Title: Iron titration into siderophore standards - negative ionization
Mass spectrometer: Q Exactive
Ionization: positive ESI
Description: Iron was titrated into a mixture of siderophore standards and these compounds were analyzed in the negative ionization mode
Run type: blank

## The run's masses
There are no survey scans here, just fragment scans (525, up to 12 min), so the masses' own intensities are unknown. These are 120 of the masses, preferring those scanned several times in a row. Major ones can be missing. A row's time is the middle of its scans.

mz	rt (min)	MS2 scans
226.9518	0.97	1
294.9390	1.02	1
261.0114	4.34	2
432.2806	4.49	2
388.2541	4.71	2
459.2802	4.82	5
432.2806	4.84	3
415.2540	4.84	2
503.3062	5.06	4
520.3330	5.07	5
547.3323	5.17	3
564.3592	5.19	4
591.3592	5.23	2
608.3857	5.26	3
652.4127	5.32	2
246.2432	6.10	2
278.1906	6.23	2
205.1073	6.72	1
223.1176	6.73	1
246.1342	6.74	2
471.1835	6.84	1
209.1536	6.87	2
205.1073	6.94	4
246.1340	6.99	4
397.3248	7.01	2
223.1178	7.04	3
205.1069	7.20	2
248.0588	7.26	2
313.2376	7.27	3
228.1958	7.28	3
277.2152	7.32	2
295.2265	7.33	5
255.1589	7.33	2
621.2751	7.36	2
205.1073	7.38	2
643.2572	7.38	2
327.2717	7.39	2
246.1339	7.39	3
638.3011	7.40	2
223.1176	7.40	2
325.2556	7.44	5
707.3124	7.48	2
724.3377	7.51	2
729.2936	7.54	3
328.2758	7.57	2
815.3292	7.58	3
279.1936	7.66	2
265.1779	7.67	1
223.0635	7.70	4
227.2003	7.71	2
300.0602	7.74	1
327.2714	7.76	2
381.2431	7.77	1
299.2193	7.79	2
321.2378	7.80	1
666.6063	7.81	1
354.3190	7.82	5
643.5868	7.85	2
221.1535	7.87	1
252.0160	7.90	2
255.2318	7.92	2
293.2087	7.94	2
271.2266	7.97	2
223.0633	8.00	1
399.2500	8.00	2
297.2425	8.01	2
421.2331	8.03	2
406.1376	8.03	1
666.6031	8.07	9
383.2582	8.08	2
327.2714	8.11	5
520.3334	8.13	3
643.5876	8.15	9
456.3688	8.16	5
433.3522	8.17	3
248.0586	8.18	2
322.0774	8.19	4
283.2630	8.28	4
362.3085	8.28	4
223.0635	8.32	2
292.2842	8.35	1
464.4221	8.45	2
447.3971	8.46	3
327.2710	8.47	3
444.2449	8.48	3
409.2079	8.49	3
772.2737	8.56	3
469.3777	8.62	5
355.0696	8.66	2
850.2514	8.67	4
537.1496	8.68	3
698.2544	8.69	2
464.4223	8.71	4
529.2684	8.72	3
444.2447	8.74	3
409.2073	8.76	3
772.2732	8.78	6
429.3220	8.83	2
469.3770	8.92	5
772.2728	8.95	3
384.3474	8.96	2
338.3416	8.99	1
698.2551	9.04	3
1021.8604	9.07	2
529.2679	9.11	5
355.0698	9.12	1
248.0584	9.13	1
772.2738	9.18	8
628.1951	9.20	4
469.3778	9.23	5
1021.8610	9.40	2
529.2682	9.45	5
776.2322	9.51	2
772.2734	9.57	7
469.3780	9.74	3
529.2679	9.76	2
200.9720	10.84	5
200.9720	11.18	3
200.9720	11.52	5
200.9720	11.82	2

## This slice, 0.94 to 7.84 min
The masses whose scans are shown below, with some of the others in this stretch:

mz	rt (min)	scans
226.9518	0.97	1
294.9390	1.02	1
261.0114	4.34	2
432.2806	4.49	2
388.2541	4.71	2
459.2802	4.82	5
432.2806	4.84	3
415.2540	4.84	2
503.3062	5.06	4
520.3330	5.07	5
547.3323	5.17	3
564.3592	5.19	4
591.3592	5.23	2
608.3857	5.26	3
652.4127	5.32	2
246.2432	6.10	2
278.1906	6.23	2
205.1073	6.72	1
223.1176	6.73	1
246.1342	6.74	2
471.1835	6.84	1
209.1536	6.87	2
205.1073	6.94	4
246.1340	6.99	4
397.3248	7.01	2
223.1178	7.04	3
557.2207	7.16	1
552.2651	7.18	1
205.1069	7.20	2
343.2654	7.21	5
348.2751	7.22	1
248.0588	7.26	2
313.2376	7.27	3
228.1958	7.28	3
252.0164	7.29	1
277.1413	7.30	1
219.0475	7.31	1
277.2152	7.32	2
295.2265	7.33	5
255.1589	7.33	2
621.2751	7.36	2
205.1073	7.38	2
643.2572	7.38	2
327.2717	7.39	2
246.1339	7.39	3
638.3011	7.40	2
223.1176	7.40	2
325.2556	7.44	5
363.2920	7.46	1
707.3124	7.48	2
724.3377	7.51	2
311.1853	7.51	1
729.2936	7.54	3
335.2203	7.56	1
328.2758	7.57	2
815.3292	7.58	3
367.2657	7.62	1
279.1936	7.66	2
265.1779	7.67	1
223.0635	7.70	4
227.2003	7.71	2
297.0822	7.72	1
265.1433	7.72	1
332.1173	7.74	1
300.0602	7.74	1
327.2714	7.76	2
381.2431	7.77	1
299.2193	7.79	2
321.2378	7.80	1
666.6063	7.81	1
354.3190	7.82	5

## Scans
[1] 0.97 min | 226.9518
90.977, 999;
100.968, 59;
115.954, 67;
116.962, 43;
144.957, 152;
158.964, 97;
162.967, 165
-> Likely salt cluster ion.

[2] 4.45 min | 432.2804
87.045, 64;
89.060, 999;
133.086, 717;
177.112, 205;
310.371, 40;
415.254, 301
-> Likely Nonaethylene glycol, OCCOCCOCCOCCOCCOCCOCCOCCOCCO (C18H38O10, [M+NH4]+). Class: Organooxygen compounds.
Possible structures for C18H38O10 [M+NH4]+ (probability):
Nonaethylene glycol, OCCOCCOCCOCCOCCOCCOCCOCCOCCO, p=0.77
other, p=0.23
Peak assignments:
415.254 C18H39O10+ (loss of NH3)
177.112 C8H17O4+ (piece *CCOCCOCCOCCO)
133.086 C6H13O3+ (piece *CCOCCOCCO)
89.060 C4H9O2+ (piece *CCOCCO)
87.045 C4H7O2+

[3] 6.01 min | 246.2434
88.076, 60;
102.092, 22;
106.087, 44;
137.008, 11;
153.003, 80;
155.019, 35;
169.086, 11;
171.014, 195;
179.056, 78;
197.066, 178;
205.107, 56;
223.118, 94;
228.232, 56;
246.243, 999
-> Best ion formula, uncertain: C14H32NO2+.

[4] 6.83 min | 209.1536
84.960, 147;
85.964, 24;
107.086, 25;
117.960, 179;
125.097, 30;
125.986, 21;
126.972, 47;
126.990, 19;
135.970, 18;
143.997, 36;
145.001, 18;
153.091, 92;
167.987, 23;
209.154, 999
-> Best ion formula, uncertain: C13H21O2+. This spectrum alone may not be enough to confirm it.

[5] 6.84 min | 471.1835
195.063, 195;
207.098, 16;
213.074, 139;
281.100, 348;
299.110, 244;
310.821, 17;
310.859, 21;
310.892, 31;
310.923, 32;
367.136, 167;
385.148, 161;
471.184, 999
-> Likely CC(O)CC(=O)OC(C)CC(=O)OC(C)CC(=O)OC(C)CC(=O)OC(C)CC(=O)O (C20H32O11, [M+Na]+). Class: Carboxylic acids and derivatives.
Possible structures for C20H32O11 [M+Na]+ (probability):
CC(O)CC(=O)OC(C)CC(=O)OC(C)CC(=O)OC(C)CC(=O)OC(C)CC(=O)O, p=0.78
other, p=0.22
Peak assignments:
471.184 C20H32NaO11+ precursor
385.148 C16H26NaO9+ (loss of C4H6O2)
367.136 C16H24NaO8+
299.110 C12H20NaO7+
281.100 C12H18NaO6+
213.074 C8H14NaO5+
195.063 C8H12NaO4+

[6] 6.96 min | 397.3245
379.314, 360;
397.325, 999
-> Formula candidates: C23H45N2OS+, score 0.38.

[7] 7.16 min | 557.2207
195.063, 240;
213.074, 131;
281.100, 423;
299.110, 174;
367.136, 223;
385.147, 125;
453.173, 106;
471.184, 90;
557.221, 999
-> Likely CC(O)CC(=O)OC(C)CC(=O)OC(C)CC(=O)OC(C)CC(=O)OC(C)CC(=O)OC(C)CC(=O)O (C24H38O13, [M+Na]+). Class: Carboxylic acids and derivatives.
Possible structures for C24H38O13 [M+Na]+ (probability):
CC(O)CC(=O)OC(C)CC(=O)OC(C)CC(=O)OC(C)CC(=O)OC(C)CC(=O)OC(C)CC(=O)O, p=0.79
other, p=0.21
Peak assignments:
557.221 C24H38NaO13+ precursor
471.184 C20H32NaO11+ (loss of C4H6O2)
453.173 C20H30NaO10+
385.147 C16H26NaO9+
367.136 C16H24NaO8+
281.100 C12H18NaO6+
213.074 C8H14NaO5+
195.063 C8H12NaO4+

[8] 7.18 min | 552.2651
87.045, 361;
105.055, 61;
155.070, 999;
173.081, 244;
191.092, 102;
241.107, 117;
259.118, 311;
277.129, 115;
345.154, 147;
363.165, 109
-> Elutes with scan 7, and the two masses fit one molecule, C24H38O13, as [M+Na]+ there and [M+NH4]+ here. Likely CC(O)CC(=O)OC(C)CC(=O)OC(C)CC(=O)OC(C)CC(=O)OC(C)CC(=O)OC(C)CC(=O)O (C24H38O13, [M+NH4]+). Class: Carboxylic acids and derivatives.
Possible structures for C24H38O13 [M+NH4]+ (probability):
CC(O)CC(=O)OC(C)CC(=O)OC(C)CC(=O)OC(C)CC(=O)OC(C)CC(=O)OC(C)CC(=O)O, p=0.76
other, p=0.24
Peak assignments:
363.165 C16H27O9+
345.154 C16H25O8+
277.129 C12H21O7+
259.118 C12H19O6+
241.107 C12H17O5+
191.092 C8H15O5+
173.081 C8H13O4+
155.070 C8H11O3+
105.055 C4H9O3+
87.045 C4H7O2+

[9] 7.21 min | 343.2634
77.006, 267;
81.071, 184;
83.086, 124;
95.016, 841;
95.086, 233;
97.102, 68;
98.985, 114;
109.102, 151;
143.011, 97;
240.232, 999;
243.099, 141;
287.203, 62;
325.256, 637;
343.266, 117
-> By mass alone: 109.102 C8H13+, 97.102 C7H13+, 95.086 C7H11+, 83.086 C6H11+, 81.071 C6H9+.

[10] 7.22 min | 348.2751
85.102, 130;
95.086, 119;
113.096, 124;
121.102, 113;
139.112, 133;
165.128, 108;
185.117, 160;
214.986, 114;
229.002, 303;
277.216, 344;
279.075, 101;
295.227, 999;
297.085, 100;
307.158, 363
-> By mass alone: 121.102 C9H13+, 113.096 C7H13O+, 95.086 C7H11+, 85.102 C6H13+.

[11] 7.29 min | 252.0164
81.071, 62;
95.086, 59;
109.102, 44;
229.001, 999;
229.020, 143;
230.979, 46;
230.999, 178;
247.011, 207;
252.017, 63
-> No annotation.

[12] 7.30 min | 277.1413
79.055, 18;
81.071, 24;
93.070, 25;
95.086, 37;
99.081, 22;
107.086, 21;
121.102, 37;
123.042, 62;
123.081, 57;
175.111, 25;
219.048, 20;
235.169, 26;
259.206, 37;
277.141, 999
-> Best ion formula, uncertain: C14H22NaO4+.
Peak assignments:
277.141 C14H22NaO4+ precursor
123.081 C8H11O+
123.042 C5H8NaO2+
121.102 C9H13+
107.086 C8H11+
99.081 C6H11O+
95.086 C7H11+
93.070 C7H9+
81.071 C6H9+
79.055 C6H7+

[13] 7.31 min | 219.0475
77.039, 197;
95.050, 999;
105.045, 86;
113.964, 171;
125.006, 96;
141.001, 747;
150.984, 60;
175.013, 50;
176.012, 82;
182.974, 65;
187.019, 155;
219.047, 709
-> Tentatively Diphenylsulfone, O=S(=O)(c1ccccc1)c1ccccc1 (C12H10O2S, [M+H]+). This ion alone may not settle the call.
Peak assignments:
219.047 C12H11O2S+ precursor
141.001 C6H5O2S+ (loss of C6H6)
125.006 C6H5OS+ (loss of C6H6O)
95.050 C6H7O+
77.039 C6H5+

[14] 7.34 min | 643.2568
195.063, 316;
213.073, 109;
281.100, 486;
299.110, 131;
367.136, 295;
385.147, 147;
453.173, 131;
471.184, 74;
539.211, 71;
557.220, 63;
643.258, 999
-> Likely CC(O)CC(=O)OC(C)CC(=O)OC(C)CC(=O)OC(C)CC(=O)OC(C)CC(=O)OC(C)CC(=O)OC(C)CC(=O)O (C28H44O15, [M+Na]+). Class: Carboxylic acids and derivatives.
Possible structures for C28H44O15 [M+Na]+ (probability):
CC(O)CC(=O)OC(C)CC(=O)OC(C)CC(=O)OC(C)CC(=O)OC(C)CC(=O)OC(C)CC(=O)OC(C)CC(=O)O, p=0.80
other, p=0.20
Peak assignments:
643.258 C28H44NaO15+ precursor
557.220 C24H38NaO13+ (loss of C4H6O2)
539.211 C24H36NaO12+
471.184 C20H32NaO11+
453.173 C20H30NaO10+
385.147 C16H26NaO9+
367.136 C16H24NaO8+
281.100 C12H18NaO6+
213.073 C8H14NaO5+
195.063 C8H12NaO4+

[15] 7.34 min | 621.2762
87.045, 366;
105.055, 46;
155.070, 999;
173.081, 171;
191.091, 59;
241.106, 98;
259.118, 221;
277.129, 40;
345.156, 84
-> Elutes with scan 14, and together they fit one molecule, C28H44O15, as [M+Na]+ there and [M+H]+ here. Tentatively CC(O)CC(=O)OC(C)CC(=O)OC(C)CC(=O)OC(C)CC(=O)OC(C)CC(=O)OC(C)CC(=O)OC(C)CC(=O)O (C28H44O15, [M+H]+). Class: Carboxylic acids and derivatives.
Possible structures for C28H44O15 [M+H]+ (probability):
CC(O)CC(=O)OC(C)CC(=O)OC(C)CC(=O)OC(C)CC(=O)OC(C)CC(=O)OC(C)CC(=O)OC(C)CC(=O)O, p=0.65
other, p=0.35
Peak assignments:
345.156 C16H25O8+
277.129 C12H21O7+
259.118 C12H19O6+
191.091 C8H15O5+
173.081 C8H13O4+
155.070 C8H11O3+
105.055 C4H9O3+
87.045 C4H7O2+

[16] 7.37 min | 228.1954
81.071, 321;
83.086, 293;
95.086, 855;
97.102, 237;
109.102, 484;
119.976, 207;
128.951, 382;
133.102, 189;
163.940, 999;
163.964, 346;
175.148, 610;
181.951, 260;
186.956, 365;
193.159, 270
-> The ion is C13H26NO2+.
Peak assignments:
193.159 C13H21O+ (loss of H2O + NH3)
175.148 C13H19+ (loss of 2 H2O + NH3)
133.102 C10H13+
109.102 C8H13+
97.102 C7H13+
95.086 C7H11+
83.086 C6H11+
81.071 C6H9+

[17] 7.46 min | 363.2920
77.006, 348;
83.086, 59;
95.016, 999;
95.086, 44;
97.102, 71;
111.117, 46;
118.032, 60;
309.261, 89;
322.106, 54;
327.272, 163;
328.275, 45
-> Precursor loses 2 H2O to 327.272. By mass alone: 97.102 C7H13+, 83.086 C6H11+. Formula candidates: C20H43O3S+, score 0.11.

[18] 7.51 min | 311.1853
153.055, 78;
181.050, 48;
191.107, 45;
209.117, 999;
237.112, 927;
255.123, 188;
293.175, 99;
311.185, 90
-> C17H27O5+; most likely C17H26O5 as [M+H]+. No structure assigned.
Peak assignments:
311.185 C17H27O5+ precursor
293.175 C17H25O4+ (loss of H2O)
255.123 C13H19O5+ (loss of C4H8)
237.112 C13H17O4+ (loss of C4H10O)
209.117 C12H17O3+
191.107 C12H15O2+
181.050 C9H9O4+
153.055 C8H9O3+

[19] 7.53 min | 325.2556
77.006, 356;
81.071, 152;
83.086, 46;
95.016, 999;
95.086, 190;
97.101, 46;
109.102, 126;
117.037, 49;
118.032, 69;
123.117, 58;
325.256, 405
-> Best ion formula, uncertain: C20H37OS+. This ion alone may not settle the call.

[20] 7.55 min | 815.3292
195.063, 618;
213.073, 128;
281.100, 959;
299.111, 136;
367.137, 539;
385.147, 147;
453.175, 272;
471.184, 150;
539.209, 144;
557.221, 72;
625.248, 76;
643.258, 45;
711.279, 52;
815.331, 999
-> Likely CC(O)CC(=O)OC(C)CC(=O)OC(C)CC(=O)OC(C)CC(=O)OC(C)CC(=O)OC(C)CC(=O)OC(C)CC(=O)OC(C)CC(=O)OC(C)CC(=O)O (C36H56O19, [M+Na]+). Class: Carboxylic acids and derivatives.
Possible structures for C36H56O19 [M+Na]+ (probability):
CC(O)CC(=O)OC(C)CC(=O)OC(C)CC(=O)OC(C)CC(=O)OC(C)CC(=O)OC(C)CC(=O)OC(C)CC(=O)OC(C)CC(=O)OC(C)CC(=O)O, p=0.79
other, p=0.21
Peak assignments:
815.331 C36H56NaO19+ precursor
643.258 C28H44NaO15+
625.248 C28H42NaO14+
557.221 C24H38NaO13+
471.184 C20H32NaO11+
453.175 C20H30NaO10+
385.147 C16H26NaO9+
367.137 C16H24NaO8+
299.111 C12H20NaO7+
281.100 C12H18NaO6+
213.073 C8H14NaO5+
195.063 C8H12NaO4+

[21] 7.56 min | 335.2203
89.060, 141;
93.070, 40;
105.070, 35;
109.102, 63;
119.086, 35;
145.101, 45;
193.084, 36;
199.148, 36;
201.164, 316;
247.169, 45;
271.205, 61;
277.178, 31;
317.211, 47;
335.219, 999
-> Precursor loses H2O to 317.211, CH2O2 + H2O to 271.205. Formula candidates: C20H31O4+, score 0.82. If C20H31O4+: fragments: 317.211 C20H29O3+, 247.169 C16H23O2+, 201.164 C15H21+, 199.148 C15H19+, 145.101 C11H13+, 119.086 C9H11+, 109.102 C8H13+, 105.070 C8H9+, 93.070 C7H9+.

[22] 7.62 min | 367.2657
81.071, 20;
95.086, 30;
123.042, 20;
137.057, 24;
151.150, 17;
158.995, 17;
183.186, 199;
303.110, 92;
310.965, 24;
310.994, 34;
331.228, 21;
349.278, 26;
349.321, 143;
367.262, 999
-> By mass alone: 95.086 C7H11+, 81.071 C6H9+.

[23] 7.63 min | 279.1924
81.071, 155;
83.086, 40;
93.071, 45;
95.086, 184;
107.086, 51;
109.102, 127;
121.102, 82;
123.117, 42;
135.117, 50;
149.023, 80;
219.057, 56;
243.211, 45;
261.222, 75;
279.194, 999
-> Best ion formula, uncertain: C15H28NaO3+.
Peak assignments:
279.194 C15H28NaO3+ precursor
135.117 C10H15+
123.117 C9H15+
121.102 C9H13+
109.102 C8H13+
107.086 C8H11+
95.086 C7H11+
93.071 C7H9+
83.086 C6H11+
81.071 C6H9+

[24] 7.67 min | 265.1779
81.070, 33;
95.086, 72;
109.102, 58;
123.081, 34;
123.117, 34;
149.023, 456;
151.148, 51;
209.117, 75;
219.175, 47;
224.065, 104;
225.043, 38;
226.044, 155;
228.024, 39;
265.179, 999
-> Precursor loses C4H8 to 209.117. By mass alone: 151.148 C11H19+, 123.117 C9H15+, 109.102 C8H13+, 95.086 C7H11+, 81.070 C6H9+.

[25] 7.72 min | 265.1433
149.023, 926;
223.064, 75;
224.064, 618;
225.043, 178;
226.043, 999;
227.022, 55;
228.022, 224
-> C15H21O4+; most likely C15H20O4 as [M+H]+. No structure assigned. Some main peaks are unassigned, so the spectrum may be mixed.

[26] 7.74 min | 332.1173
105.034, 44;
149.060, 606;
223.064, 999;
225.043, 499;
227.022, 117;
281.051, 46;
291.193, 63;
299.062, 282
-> Likely siloxane background ion.

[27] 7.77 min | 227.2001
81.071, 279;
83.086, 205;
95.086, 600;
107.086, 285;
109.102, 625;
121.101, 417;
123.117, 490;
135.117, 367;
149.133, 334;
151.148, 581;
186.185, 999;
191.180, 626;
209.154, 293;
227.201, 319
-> C14H27O2+; most likely C14H26O2 as [M+H]+. No structure assigned.
Peak assignments:
227.201 C14H27O2+ precursor
191.180 C14H23+ (loss of 2 H2O)
151.148 C11H19+ (loss of C3H8O2)
149.133 C11H17+
123.117 C9H15+
121.101 C9H13+
109.102 C8H13+
107.086 C8H11+
95.086 C7H11+
83.086 C6H11+
81.071 C6H9+

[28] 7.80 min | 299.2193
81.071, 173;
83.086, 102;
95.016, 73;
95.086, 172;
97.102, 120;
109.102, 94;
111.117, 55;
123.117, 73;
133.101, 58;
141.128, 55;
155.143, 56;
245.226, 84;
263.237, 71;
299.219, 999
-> By mass alone: 97.102 C7H13+, 95.086 C7H11+, 83.086 C6H11+, 81.071 C6H9+. Formula candidates: C15H32NaO4+, score 0.09.

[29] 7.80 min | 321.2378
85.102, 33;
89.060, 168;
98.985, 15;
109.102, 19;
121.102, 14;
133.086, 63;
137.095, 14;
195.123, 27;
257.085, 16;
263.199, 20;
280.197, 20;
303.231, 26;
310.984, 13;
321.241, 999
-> By mass alone: 121.102 C9H13+, 109.102 C8H13+, 89.060 C4H9O2+, 85.102 C6H13+. Possible markers: 89.060 (polyethylene glycol unit).

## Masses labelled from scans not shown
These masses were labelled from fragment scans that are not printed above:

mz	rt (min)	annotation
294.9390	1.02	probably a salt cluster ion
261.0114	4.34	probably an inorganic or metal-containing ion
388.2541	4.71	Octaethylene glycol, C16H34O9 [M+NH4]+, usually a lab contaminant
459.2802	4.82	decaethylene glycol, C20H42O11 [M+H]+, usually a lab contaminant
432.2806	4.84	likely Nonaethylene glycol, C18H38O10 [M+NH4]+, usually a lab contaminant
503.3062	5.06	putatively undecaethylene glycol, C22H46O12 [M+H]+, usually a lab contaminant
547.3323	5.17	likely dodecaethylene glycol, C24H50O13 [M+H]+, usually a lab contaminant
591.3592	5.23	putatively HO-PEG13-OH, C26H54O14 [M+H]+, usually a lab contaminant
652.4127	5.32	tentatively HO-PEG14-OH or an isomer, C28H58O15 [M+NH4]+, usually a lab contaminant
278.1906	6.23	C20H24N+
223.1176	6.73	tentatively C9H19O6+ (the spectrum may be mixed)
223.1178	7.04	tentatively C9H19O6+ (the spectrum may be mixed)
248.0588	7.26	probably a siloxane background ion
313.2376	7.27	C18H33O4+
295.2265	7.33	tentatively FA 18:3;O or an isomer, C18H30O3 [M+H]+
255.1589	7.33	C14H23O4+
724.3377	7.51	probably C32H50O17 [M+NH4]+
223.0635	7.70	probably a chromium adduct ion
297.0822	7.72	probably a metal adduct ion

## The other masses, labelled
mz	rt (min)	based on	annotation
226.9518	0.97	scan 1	probably a salt cluster ion
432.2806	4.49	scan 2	likely Nonaethylene glycol, C18H38O10 [M+NH4]+, usually a lab contaminant
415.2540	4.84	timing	probably [M+H]+ of the molecule that gives 432.2806 (likely Nonaethylene glycol), usually a lab contaminant
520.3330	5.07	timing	probably [M+NH4]+ of the molecule that gives 503.3062 (putatively undecaethylene glycol), usually a lab contaminant
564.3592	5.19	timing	probably [M+NH4]+ of the molecule that gives 547.3323 (likely dodecaethylene glycol), usually a lab contaminant
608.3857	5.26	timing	probably [M+NH4]+ of the molecule that gives 591.3592 (putatively HO-PEG13-OH), usually a lab contaminant
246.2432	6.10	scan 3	tentatively C14H32NO2+
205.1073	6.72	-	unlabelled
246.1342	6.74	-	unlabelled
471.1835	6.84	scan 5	likely CC(O)CC(=O)OC(C)CC(=O)OC(C)CC(=O)OC(C)CC(=O)OC(C)CC(=O)O, C20H32O11 [M+Na]+
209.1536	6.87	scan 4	tentatively C13H21O2+
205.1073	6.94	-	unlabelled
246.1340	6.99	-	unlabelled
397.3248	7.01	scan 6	unlabelled
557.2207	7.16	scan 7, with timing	probably [M+Na]+ of the molecule that gives 552.2651 (C24H38O13), usually a lab contaminant
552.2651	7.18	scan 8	likely CC(O)CC(=O)OC(C)CC(=O)OC(C)CC(=O)OC(C)CC(=O)OC(C)CC(=O)OC(C)CC(=O)O, C24H38O13 [M+NH4]+, usually a lab contaminant
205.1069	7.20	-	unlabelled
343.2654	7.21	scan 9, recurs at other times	unlabelled (perhaps background, or a peak's tail)
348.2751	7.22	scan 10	unlabelled
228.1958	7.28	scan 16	C13H26NO2+
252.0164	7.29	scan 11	unlabelled
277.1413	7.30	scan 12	tentatively C14H22NaO4+
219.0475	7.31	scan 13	tentatively Diphenylsulfone, C12H10O2S [M+H]+, usually a lab contaminant
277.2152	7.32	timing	probably [M+H-H2O]+ of the molecule that gives 295.2265 (tentatively FA 18:3;O or an isomer)
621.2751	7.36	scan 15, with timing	probably [M+H]+ of the molecule that gives 643.2572 (C28H44O15), usually a lab contaminant
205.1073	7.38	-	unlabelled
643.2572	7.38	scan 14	likely CC(O)CC(=O)OC(C)CC(=O)OC(C)CC(=O)OC(C)CC(=O)OC(C)CC(=O)OC(C)CC(=O)OC(C)CC(=O)O, C28H44O15 [M+Na]+, usually a lab contaminant
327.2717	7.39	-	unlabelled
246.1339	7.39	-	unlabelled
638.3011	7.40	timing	probably [M+NH4]+ of the molecule that gives 643.2572 (C28H44O15), usually a lab contaminant
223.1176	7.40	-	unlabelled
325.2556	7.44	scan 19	tentatively C20H37OS+
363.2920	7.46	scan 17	unlabelled
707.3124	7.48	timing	probably [M+H]+ of the molecule that gives 724.3377 (C32H50O17)
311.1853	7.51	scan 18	probably C17H26O5 [M+H]+
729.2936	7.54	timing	probably [M+Na]+ of the molecule that gives 724.3377 (C32H50O17)
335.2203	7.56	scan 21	unlabelled
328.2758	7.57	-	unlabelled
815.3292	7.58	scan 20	likely CC(O)CC(=O)OC(C)CC(=O)OC(C)CC(=O)OC(C)CC(=O)OC(C)CC(=O)OC(C)CC(=O)OC(C)CC(=O)OC(C)CC(=O)OC(C)CC(=O)O, C36H56O19 [M+Na]+, usually a lab contaminant
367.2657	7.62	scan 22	unlabelled
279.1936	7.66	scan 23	tentatively C15H28NaO3+
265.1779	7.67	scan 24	unlabelled
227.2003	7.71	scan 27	probably C14H26O2 [M+H]+
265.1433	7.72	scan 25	probably C15H20O4 [M+H]+ (the spectrum may be mixed)
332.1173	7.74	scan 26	probably a siloxane background ion
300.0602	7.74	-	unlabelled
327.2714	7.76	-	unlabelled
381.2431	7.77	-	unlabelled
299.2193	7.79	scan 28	unlabelled
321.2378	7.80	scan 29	unlabelled
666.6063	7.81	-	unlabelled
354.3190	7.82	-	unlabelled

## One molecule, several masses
- At 4.84 min, 2 masses probably come from one molecule, likely Nonaethylene glycol (C18H38O10), usually a lab contaminant: 432.2806 [M+NH4]+ and 415.2540 [M+H]+.
- At 5.06 min, 2 masses probably come from one molecule, putatively undecaethylene glycol (C22H46O12), usually a lab contaminant: 503.3062 [M+H]+ and 520.3330 [M+NH4]+.
- At 5.17 min, 2 masses probably come from one molecule, likely dodecaethylene glycol (C24H50O13), usually a lab contaminant: 547.3323 [M+H]+ and 564.3592 [M+NH4]+.
- At 5.23 min, 2 masses probably come from one molecule, putatively HO-PEG13-OH (C26H54O14), usually a lab contaminant: 591.3592 [M+H]+ and 608.3857 [M+NH4]+.
- At 7.18 min, 2 masses probably come from one molecule, likely CC(O)CC(=O)OC(C)CC(=O)OC(C)CC(=O)OC(C)CC(=O)OC(C)CC(=O)OC(C)CC(=O)O (C24H38O13), usually a lab contaminant: 552.2651 [M+NH4]+ and 557.2207 [M+Na]+.
- At 7.33 min, 2 masses probably come from one molecule, tentatively FA 18:3;O or an isomer (C18H30O3): 295.2265 [M+H]+ and 277.2152 [M+H-H2O]+.
- At 7.38 min, 3 masses probably come from one molecule, likely CC(O)CC(=O)OC(C)CC(=O)OC(C)CC(=O)OC(C)CC(=O)OC(C)CC(=O)OC(C)CC(=O)OC(C)CC(=O)O (C28H44O15), usually a lab contaminant: 643.2572 [M+Na]+, 621.2751 [M+H]+ and 638.3011 [M+NH4]+.
- At 7.51 min, 3 masses probably come from one molecule, C32H50O17: 724.3377 [M+NH4]+, 707.3124 [M+H]+ and 729.2936 [M+Na]+.